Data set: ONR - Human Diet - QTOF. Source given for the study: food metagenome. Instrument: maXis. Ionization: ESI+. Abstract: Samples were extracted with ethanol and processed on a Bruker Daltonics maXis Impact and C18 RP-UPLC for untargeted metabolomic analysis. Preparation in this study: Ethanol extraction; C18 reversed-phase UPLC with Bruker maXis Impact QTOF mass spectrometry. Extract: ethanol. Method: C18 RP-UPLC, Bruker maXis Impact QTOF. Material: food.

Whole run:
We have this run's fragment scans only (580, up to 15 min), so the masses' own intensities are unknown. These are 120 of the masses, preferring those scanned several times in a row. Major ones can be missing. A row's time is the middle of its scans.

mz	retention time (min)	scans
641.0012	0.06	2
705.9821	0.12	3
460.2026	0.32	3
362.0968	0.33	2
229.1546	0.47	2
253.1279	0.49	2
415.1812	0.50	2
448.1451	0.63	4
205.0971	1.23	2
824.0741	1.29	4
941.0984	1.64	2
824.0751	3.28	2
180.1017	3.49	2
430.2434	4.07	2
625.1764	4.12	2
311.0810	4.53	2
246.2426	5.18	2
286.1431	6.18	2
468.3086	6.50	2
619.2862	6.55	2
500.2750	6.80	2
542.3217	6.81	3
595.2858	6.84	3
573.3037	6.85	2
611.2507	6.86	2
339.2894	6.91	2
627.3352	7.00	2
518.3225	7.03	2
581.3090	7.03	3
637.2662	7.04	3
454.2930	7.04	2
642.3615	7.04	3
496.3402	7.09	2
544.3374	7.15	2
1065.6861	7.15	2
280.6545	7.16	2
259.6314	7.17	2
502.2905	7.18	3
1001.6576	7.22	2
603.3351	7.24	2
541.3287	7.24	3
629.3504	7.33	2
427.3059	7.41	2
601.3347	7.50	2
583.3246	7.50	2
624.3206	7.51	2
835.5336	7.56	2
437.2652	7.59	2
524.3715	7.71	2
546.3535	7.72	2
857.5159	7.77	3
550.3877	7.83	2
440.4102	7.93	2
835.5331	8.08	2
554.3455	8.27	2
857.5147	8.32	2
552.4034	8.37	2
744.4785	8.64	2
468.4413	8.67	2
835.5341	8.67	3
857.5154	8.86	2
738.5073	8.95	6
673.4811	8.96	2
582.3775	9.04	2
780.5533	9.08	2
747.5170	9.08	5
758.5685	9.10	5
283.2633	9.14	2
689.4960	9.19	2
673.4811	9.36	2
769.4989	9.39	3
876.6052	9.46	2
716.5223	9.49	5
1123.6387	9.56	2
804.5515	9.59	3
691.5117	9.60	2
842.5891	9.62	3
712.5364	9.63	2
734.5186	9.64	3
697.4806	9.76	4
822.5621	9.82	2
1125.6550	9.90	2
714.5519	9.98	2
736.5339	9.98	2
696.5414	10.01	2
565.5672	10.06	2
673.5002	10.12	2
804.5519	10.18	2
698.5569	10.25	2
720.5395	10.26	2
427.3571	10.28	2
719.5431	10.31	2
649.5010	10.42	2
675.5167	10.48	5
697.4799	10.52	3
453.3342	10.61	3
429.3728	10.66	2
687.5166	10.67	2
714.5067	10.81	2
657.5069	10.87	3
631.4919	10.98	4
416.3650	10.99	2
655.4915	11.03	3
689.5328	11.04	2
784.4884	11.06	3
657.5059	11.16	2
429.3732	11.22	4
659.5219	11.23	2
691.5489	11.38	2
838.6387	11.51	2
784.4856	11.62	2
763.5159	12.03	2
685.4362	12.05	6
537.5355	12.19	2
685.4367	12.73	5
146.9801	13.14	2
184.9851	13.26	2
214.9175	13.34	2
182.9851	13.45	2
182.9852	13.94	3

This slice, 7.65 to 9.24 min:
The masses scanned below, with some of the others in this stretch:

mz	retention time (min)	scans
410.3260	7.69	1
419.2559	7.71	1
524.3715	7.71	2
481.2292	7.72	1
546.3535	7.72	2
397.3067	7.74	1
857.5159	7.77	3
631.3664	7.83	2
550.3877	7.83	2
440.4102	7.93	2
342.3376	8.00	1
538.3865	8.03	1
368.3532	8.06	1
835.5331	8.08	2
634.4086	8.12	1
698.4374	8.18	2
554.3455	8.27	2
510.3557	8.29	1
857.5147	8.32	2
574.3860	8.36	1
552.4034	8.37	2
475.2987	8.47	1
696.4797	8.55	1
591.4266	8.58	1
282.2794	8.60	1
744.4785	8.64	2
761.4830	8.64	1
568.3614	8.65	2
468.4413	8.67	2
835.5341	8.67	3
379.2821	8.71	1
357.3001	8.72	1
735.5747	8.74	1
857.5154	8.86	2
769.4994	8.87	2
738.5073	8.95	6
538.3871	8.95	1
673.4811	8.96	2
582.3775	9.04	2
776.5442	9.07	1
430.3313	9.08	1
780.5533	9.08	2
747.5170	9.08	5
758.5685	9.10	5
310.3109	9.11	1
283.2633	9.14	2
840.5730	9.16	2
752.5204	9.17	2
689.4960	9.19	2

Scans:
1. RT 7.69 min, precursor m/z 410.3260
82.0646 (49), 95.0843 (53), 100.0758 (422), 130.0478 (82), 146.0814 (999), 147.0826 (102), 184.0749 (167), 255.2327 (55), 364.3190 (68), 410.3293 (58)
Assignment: Likely formula C24H43NO4 ([M+H]+, ion C24H44NO4+). Likely class: Carboxylic acids and derivatives.
Fragment ions: 82.0646 C5H8N+ | 100.0758 C5H10NO+ | 146.0814 C6H12NO3+ | 410.3293 C24H44NO4+ (precursor)

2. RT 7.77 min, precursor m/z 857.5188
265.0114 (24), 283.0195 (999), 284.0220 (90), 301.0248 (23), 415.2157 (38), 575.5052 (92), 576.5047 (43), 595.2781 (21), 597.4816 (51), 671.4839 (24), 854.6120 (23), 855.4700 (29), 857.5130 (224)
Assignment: Likely formula C43H79O13P ([M+Na]+, ion C43H79NaO13P+). Likely class: Glycerophospholipids.
Fragment ions: 283.0195 C6H13NaO9P+ | 857.5130 C43H79NaO13P+ (precursor)

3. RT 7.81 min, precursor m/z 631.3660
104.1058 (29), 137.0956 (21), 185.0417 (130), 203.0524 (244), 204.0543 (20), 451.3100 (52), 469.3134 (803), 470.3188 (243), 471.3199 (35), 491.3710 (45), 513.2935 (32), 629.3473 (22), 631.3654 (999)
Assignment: Likely formula C30H56O12 ([M+Na]+, ion C30H56NaO12+).
Fragment ions: 185.0417 C6H10NaO5+ | 203.0524 C6H12NaO6+ | 469.3134 C24H46NaO7+ (loss of C6H10O5) | 491.3710 C28H52NaO5+ (loss of C2H4O7) | 631.3654 C30H56NaO12+ (precursor)

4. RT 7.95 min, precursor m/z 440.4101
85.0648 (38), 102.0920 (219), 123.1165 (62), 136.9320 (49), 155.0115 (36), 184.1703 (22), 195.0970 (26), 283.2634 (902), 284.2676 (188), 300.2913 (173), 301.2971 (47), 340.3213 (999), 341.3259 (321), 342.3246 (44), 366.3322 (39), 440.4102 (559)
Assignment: Likely formula C27H53NO3 ([M+H]+, ion C27H54NO3+). Likely class: Fatty Acyls.
Fragment ions: 102.0920 C5H12NO+ | 123.1165 C9H15+ | 283.2634 C18H35O2+ (loss of C9H19NO) | 340.3213 C21H42NO2+ (loss of C6H12O) | 440.4102 C27H54NO3+ (precursor)
Possible structures for C27H53NO3 [M+H]+ (probability): CCCCCCCCCCCCCCCC(=O)OCCN1C(C)(C)CC(O)CC1(C)C (in silico), p=21% | something else, p=79%

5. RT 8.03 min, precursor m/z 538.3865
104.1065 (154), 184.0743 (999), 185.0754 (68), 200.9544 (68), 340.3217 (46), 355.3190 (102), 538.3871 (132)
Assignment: Fragments are those of a lysophosphatidylcholine. Mass fits LPC 19:0, C27H56NO7P, as [M+H]+.
Fragment ions: 104.1065 C5H14NO+ | 340.3217 C21H42NO2+ (loss of C6H15O5P) | 538.3871 C27H57NO7P+ (precursor)

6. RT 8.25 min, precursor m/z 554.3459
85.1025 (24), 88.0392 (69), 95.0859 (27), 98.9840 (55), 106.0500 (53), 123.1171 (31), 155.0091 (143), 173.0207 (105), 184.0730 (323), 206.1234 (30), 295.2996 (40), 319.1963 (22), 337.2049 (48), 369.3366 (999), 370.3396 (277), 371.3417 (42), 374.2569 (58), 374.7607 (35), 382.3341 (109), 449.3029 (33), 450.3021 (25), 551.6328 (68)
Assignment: Probably LPS 20:0, C26H52NO9P, as [M+H]+.
Fragment ions: 88.0392 C3H6NO2+ | 98.9840 H4O4P+ | 106.0500 C3H8NO3+ | 173.0207 C3H10O6P+ | 184.0730 C5H15NO4P+ | 295.2996 C20H39O+ | 369.3366 C23H45O3+ (loss of C3H8NO6P)

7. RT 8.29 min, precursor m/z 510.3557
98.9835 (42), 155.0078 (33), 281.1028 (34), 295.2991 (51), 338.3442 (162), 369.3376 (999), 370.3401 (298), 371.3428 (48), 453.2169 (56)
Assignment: Lipid: LPE 20:0 (C25H52NO7P, [M+H]+).
Fragment ions: 98.9835 H4O4P+ | 295.2991 C20H39O+

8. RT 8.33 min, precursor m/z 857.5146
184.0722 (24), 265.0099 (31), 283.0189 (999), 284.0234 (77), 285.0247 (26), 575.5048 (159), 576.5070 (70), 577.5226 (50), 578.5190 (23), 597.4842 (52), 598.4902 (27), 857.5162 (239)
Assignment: Likely formula C43H79O13P ([M+Na]+, ion C43H79NaO13P+). Likely class: Glycerophospholipids.
Fragment ions: 283.0189 C6H13NaO9P+ | 575.5048 C37H67O4+ | 857.5162 C43H79NaO13P+ (precursor)

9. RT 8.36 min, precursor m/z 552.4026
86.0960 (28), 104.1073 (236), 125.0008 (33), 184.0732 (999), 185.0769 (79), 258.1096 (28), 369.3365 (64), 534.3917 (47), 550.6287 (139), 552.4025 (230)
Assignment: Fragments are those of a lysophosphatidylcholine. Mass fits LPC 20:0, C28H58NO7P, as [M+H]+.
Fragment ions: 104.1073 C5H14NO+ | 184.0732 C5H15NO4P+ | 369.3365 C23H45O3+ (loss of C5H14NO4P) | 534.3917 C28H57NO6P+ (loss of H2O) | 552.4025 C28H59NO7P+ (precursor)

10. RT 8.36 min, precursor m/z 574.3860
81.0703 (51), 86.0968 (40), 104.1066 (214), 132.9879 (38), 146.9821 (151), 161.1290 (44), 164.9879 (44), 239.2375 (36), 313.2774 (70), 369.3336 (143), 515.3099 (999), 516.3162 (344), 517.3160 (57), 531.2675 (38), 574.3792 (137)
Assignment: Elutes with scan 9, and the two masses fit one molecule, C28H58NO7P, as [M+H]+ there and [M+Na]+ here. So this ion is probably C28H58NNaO7P+.
Fragment ions: 81.0703 C6H9+ | 104.1066 C5H14NO+ | 146.9821 C2H5NaO4P+ | 515.3099 C25H49NaO7P+ (loss of C3H9N) | 574.3792 C28H58NNaO7P+ (precursor)

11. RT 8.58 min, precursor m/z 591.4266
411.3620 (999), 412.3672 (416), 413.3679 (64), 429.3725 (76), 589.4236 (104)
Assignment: Likely formula C35H58O7 ([M+H]+, ion C35H59O7+).
Fragment ions: 411.3620 C29H47O+ (loss of C6H12O6) | 429.3725 C29H49O2+ (loss of C6H10O5)
Possible structures for C35H58O7 [M+H]+ (probability): CCC(CCC(C)C1CCC2C3C(=O)C=C4CC(OC5OC(CO)C(O)C(O)C5O)CCC4(C)C3CCC12C)C(C)C, p=47% | something else, p=53%

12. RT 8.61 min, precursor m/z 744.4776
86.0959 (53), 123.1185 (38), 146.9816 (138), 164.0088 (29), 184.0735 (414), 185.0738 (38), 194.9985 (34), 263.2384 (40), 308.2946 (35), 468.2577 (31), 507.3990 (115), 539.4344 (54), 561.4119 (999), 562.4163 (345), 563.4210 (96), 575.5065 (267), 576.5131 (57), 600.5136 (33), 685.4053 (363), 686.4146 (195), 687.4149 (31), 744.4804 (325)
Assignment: Probably PS 31:0, C37H72NO10P, as [M+Na]+. This ion alone may not settle the call.
Fragment ions: 86.0959 C5H12N+ | 146.9816 C2H5NaO4P+ | 561.4119 C32H58NaO6+ (loss of C5H14NO4P) | 576.5131 C33H71NO4P+ (loss of C4HNaO6) | 685.4053 C34H63NaO10P+ (loss of C3H9N) | 744.4804 C37H72NNaO10P+ (precursor)

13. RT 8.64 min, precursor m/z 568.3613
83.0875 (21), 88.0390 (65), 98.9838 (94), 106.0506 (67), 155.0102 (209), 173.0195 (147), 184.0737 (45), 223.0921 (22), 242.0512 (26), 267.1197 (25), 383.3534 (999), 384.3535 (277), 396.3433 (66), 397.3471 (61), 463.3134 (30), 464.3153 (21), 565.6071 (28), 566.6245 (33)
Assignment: Composition C27H55NO9P+; not identified further.

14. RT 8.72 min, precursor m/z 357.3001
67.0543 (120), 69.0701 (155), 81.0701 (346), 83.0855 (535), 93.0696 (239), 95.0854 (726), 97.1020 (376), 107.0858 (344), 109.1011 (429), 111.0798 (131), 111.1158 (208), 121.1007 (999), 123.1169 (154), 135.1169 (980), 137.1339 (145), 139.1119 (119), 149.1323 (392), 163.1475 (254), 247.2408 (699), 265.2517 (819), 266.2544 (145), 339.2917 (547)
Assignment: MG 18:1, C21H40O4, [M+H]+ (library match). Belongs to monoacylglycerol.
Fragment ions: 81.0701 C6H9+ | 83.0855 C6H11+ | 93.0696 C7H9+ | 95.0854 C7H11+ | 97.1020 C7H13+ | 107.0858 C8H11+ | 109.1011 C8H13+ | 111.0798 C7H11O+ | 111.1158 C8H15+ | 121.1007 C9H13+ | 123.1169 C9H15+ | 135.1169 C10H15+ | 139.1119 C9H15O+ | 149.1323 C11H17+ | 163.1475 C12H19+ | 265.2517 C18H33O+ (loss of C3H8O3)

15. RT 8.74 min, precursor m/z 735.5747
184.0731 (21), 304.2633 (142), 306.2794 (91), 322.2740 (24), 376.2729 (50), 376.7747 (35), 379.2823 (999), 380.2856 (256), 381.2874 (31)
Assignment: Comes out with scan 14, and together they fit one molecule, C21H40O4, as [M+H]+ there and [2M+Na]+ here. The ion is then C42H80NaO8+.
Fragment ions: 379.2823 C21H40NaO4+

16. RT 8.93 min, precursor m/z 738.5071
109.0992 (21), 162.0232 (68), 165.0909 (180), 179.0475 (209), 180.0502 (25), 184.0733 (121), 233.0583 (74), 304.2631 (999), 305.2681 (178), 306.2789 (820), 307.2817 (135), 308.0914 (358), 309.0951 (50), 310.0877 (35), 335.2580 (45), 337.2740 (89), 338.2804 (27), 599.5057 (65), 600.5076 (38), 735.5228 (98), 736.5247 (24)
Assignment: Likely formula C41H72NO8P ([M+H]+, ion C41H73NO8P+). Likely class: Glycerophospholipids.
Fragment ions: 165.0909 C10H13O2+ | 179.0475 C6H12O4P+ | 184.0733 C5H15NO4P+ | 304.2631 C20H34NO+ | 306.2789 C20H36NO+ | 308.0914 C18H14NO4+ | 335.2580 C21H35O3+ | 337.2740 C21H37O3+

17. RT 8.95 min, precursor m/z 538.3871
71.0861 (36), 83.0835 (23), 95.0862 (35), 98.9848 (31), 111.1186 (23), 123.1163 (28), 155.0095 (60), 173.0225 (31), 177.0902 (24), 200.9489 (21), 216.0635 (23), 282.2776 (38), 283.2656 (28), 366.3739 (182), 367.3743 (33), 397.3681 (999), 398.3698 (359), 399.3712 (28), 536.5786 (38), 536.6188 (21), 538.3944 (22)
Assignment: LPE 22:0, C27H56NO7P, [M+H]+; lysophosphatidylethanolamine by its class-specific fragments.
Fragment ions: 155.0095 C3H8O5P+ | 366.3739 C24H48NO+ (loss of C3H9O6P) | 397.3681 C25H49O3+ (loss of C2H8NO4P)

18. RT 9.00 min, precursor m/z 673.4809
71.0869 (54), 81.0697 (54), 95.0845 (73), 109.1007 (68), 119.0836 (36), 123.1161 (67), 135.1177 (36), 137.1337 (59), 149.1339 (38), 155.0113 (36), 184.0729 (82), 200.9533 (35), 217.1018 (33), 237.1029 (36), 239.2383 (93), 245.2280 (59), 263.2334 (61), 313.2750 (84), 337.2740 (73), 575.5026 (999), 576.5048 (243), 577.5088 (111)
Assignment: Precursor loses H3PO4 to 575.5026. Small ions: 109.1007 C8H13+, 81.0697 C6H9+.

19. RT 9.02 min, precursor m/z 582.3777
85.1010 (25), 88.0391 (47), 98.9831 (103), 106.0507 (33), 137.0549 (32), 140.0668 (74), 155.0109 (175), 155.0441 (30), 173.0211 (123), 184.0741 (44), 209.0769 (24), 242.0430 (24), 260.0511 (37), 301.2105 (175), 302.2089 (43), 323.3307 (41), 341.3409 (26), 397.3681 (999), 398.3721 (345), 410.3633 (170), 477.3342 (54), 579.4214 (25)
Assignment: Tentatively the lipid LPS 22:0 (C28H56NO9P, [M+H]+).
Fragment ions: 88.0391 C3H6NO2+ | 98.9831 H4O4P+ | 155.0109 C3H8O5P+ | 173.0211 C3H10O6P+ | 184.0741 C5H15NO4P+ | 323.3307 C22H43O+ | 397.3681 C25H49O3+ (loss of C3H8NO6P) | 410.3633 C25H48NO3+ (loss of C3H9O6P) | 477.3342 C25H50O6P+ (loss of C3H7NO3)

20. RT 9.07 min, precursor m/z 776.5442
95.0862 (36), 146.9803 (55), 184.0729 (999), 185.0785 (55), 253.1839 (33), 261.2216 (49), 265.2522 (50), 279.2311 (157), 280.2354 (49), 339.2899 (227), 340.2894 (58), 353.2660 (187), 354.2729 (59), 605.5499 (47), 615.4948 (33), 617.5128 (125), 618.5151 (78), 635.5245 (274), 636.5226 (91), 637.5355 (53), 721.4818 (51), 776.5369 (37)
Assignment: Composition C41H79NO10P+; not identified further. Likely class: Glycerophospholipids.
Fragment ions: 184.0729 C5H15NO4P+ | 261.2216 C18H29O+ | 265.2522 C18H33O+ | 279.2311 C18H31O2+ | 339.2899 C21H39O3+ | 605.5499 C39H73O4+ (loss of C2H6NO6P) | 617.5128 C39H69O5+ | 635.5245 C39H71O6+ (loss of C2H8NO4P) | 776.5369 C41H79NO10P+ (precursor)

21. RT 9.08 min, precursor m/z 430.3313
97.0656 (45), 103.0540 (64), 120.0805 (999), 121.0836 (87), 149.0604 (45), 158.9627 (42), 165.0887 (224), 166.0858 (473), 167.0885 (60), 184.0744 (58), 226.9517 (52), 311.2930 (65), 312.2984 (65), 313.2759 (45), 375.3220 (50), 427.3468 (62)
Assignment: Tentatively the lipid FA 18:1 amide of phenylalanine (C27H43NO3, [M+H]+). A better scan would help confirm this.
Fragment ions: 97.0656 C6H9O+ | 103.0540 C8H7+ | 120.0805 C8H10N+ | 149.0604 C9H9O2+ | 166.0858 C9H12NO2+

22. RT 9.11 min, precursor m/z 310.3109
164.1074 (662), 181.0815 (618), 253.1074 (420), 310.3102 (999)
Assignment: Best ion formula, uncertain: C20H40NO+.

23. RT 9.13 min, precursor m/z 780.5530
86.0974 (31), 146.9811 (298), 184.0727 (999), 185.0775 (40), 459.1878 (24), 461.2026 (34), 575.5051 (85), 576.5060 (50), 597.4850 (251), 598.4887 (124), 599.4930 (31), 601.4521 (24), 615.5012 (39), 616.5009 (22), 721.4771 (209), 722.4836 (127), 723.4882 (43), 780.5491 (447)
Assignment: Best ion formula, uncertain: C42H80NNaO8P+. Likely class: Glycerophospholipids.
Fragment ions: 146.9811 C2H5NaO4P+ | 721.4771 C39H71NaO8P+ (loss of C3H9N) | 722.4836 C39H72NaO8P+• | 780.5491 C42H80NNaO8P+ (precursor)

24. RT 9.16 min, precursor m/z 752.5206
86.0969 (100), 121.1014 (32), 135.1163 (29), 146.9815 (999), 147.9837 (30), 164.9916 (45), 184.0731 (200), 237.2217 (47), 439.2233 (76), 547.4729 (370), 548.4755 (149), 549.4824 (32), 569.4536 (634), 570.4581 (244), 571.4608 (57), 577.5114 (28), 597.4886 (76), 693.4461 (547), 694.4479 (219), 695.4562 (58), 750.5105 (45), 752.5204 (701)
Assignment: Likely formula C40H76NO8P ([M+Na]+, ion C40H76NNaO8P+). Likely class: Glycerophospholipids.
Fragment ions: 86.0969 C5H12N+ | 146.9815 C2H5NaO4P+ | 164.9916 C2H7NaO5P+ | 237.2217 C16H29O+ | 547.4729 C35H63O4+ | 597.4886 C39H65O4+ | 693.4461 C37H67NaO8P+ (loss of C3H9N) | 752.5204 C40H76NNaO8P+ (precursor)

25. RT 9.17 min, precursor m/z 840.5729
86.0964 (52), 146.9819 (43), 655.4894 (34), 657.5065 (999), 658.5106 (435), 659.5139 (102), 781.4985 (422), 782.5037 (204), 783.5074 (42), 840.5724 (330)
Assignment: Likely formula C44H84NO10P ([M+Na]+, ion C44H84NNaO10P+). Likely class: Glycerophospholipids.
Fragment ions: 86.0964 C5H12N+ | 146.9819 C2H5NaO4P+ | 781.4985 C41H75NaO10P+ (loss of C3H9N) | 840.5724 C44H84NNaO10P+ (precursor)

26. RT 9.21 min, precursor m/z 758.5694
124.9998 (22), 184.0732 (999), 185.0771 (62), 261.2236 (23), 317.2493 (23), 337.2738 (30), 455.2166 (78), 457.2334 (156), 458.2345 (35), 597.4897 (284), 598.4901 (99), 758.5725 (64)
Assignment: Level 3: PC 34:2 | C42H80NO8P | [M+H]+.
Fragment ions: 184.0732 C5H15NO4P+ | 758.5725 C42H81NO8P+ (precursor)

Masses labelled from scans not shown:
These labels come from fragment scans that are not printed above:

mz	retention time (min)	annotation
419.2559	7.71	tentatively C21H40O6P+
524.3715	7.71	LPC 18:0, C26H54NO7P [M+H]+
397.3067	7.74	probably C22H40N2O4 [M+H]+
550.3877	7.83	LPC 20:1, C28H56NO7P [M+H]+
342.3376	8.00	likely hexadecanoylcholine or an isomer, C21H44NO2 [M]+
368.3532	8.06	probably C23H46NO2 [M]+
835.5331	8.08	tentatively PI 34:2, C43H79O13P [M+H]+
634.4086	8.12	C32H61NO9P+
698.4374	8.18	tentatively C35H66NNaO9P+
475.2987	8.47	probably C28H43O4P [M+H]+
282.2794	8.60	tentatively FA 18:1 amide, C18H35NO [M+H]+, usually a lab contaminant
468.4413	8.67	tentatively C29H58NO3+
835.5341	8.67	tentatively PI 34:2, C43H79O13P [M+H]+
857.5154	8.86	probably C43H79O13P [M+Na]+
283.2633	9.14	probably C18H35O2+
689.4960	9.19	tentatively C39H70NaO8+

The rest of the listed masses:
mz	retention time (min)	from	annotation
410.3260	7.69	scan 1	probably C24H43NO4 [M+H]+
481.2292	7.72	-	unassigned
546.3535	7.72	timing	probably [M+Na]+ of the molecule that gives 524.3715 (LPC 18:0)
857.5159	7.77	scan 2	probably C43H79O13P [M+Na]+
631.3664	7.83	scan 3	probably C30H56O12 [M+Na]+
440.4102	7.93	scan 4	probably C27H53NO3 [M+H]+
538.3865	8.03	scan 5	LPC 19:0, C27H56NO7P [M+H]+
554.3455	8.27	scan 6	likely LPS 20:0, C26H52NO9P [M+H]+
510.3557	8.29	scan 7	LPE 20:0, C25H52NO7P [M+H]+
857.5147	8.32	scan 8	probably C43H79O13P [M+Na]+
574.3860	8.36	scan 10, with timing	probably [M+Na]+ of the molecule that gives 552.4034 (LPC 20:0)
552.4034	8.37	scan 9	LPC 20:0, C28H58NO7P [M+H]+
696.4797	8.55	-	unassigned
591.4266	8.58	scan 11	probably C35H58O7 [M+H]+
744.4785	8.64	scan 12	likely PS 31:0, C37H72NO10P [M+Na]+
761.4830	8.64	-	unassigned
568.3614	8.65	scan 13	probably C27H55NO9P+
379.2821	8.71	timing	probably [M+Na]+ of the molecule that gives 357.3001 (putatively MG 18:1)
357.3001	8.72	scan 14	putatively MG 18:1, C21H40O4 [M+H]+
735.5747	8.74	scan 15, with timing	probably [2M+Na]+ of the molecule that gives 357.3001 (putatively MG 18:1)
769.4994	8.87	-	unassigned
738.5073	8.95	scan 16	probably C41H72NO8P [M+H]+
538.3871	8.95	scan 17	LPE 22:0, C27H56NO7P [M+H]+
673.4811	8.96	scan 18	unassigned
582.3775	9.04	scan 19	tentatively LPS 22:0, C28H56NO9P [M+H]+
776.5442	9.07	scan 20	C41H79NO10P+
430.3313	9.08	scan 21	tentatively FA 18:1 amide of phenylalanine, C27H43NO3 [M+H]+
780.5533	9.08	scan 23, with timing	probably [M+Na]+ of the molecule that gives 758.5685 (PC 34:2)
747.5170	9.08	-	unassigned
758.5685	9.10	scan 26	PC 34:2, C42H80NO8P [M+H]+
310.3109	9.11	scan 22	tentatively C20H40NO+
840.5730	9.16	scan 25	probably C44H84NO10P [M+Na]+
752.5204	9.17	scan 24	probably C40H76NO8P [M+Na]+

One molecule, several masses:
- At 7.71 min, 2 masses probably come from one molecule, LPC 18:0 (C26H54NO7P): 524.3715 [M+H]+ and 546.3535 [M+Na]+.
- At 8.37 min, 2 masses probably come from one molecule, LPC 20:0 (C28H58NO7P): 552.4034 [M+H]+ and 574.3860 [M+Na]+.
- At 8.72 min, 3 masses probably come from one molecule, putatively MG 18:1 (C21H40O4): 357.3001 [M+H]+, 379.2821 [M+Na]+ and 735.5747 [2M+Na]+.
- At 9.10 min, 2 masses probably come from one molecule, PC 34:2 (C42H80NO8P): 758.5685 [M+H]+ and 780.5533 [M+Na]+.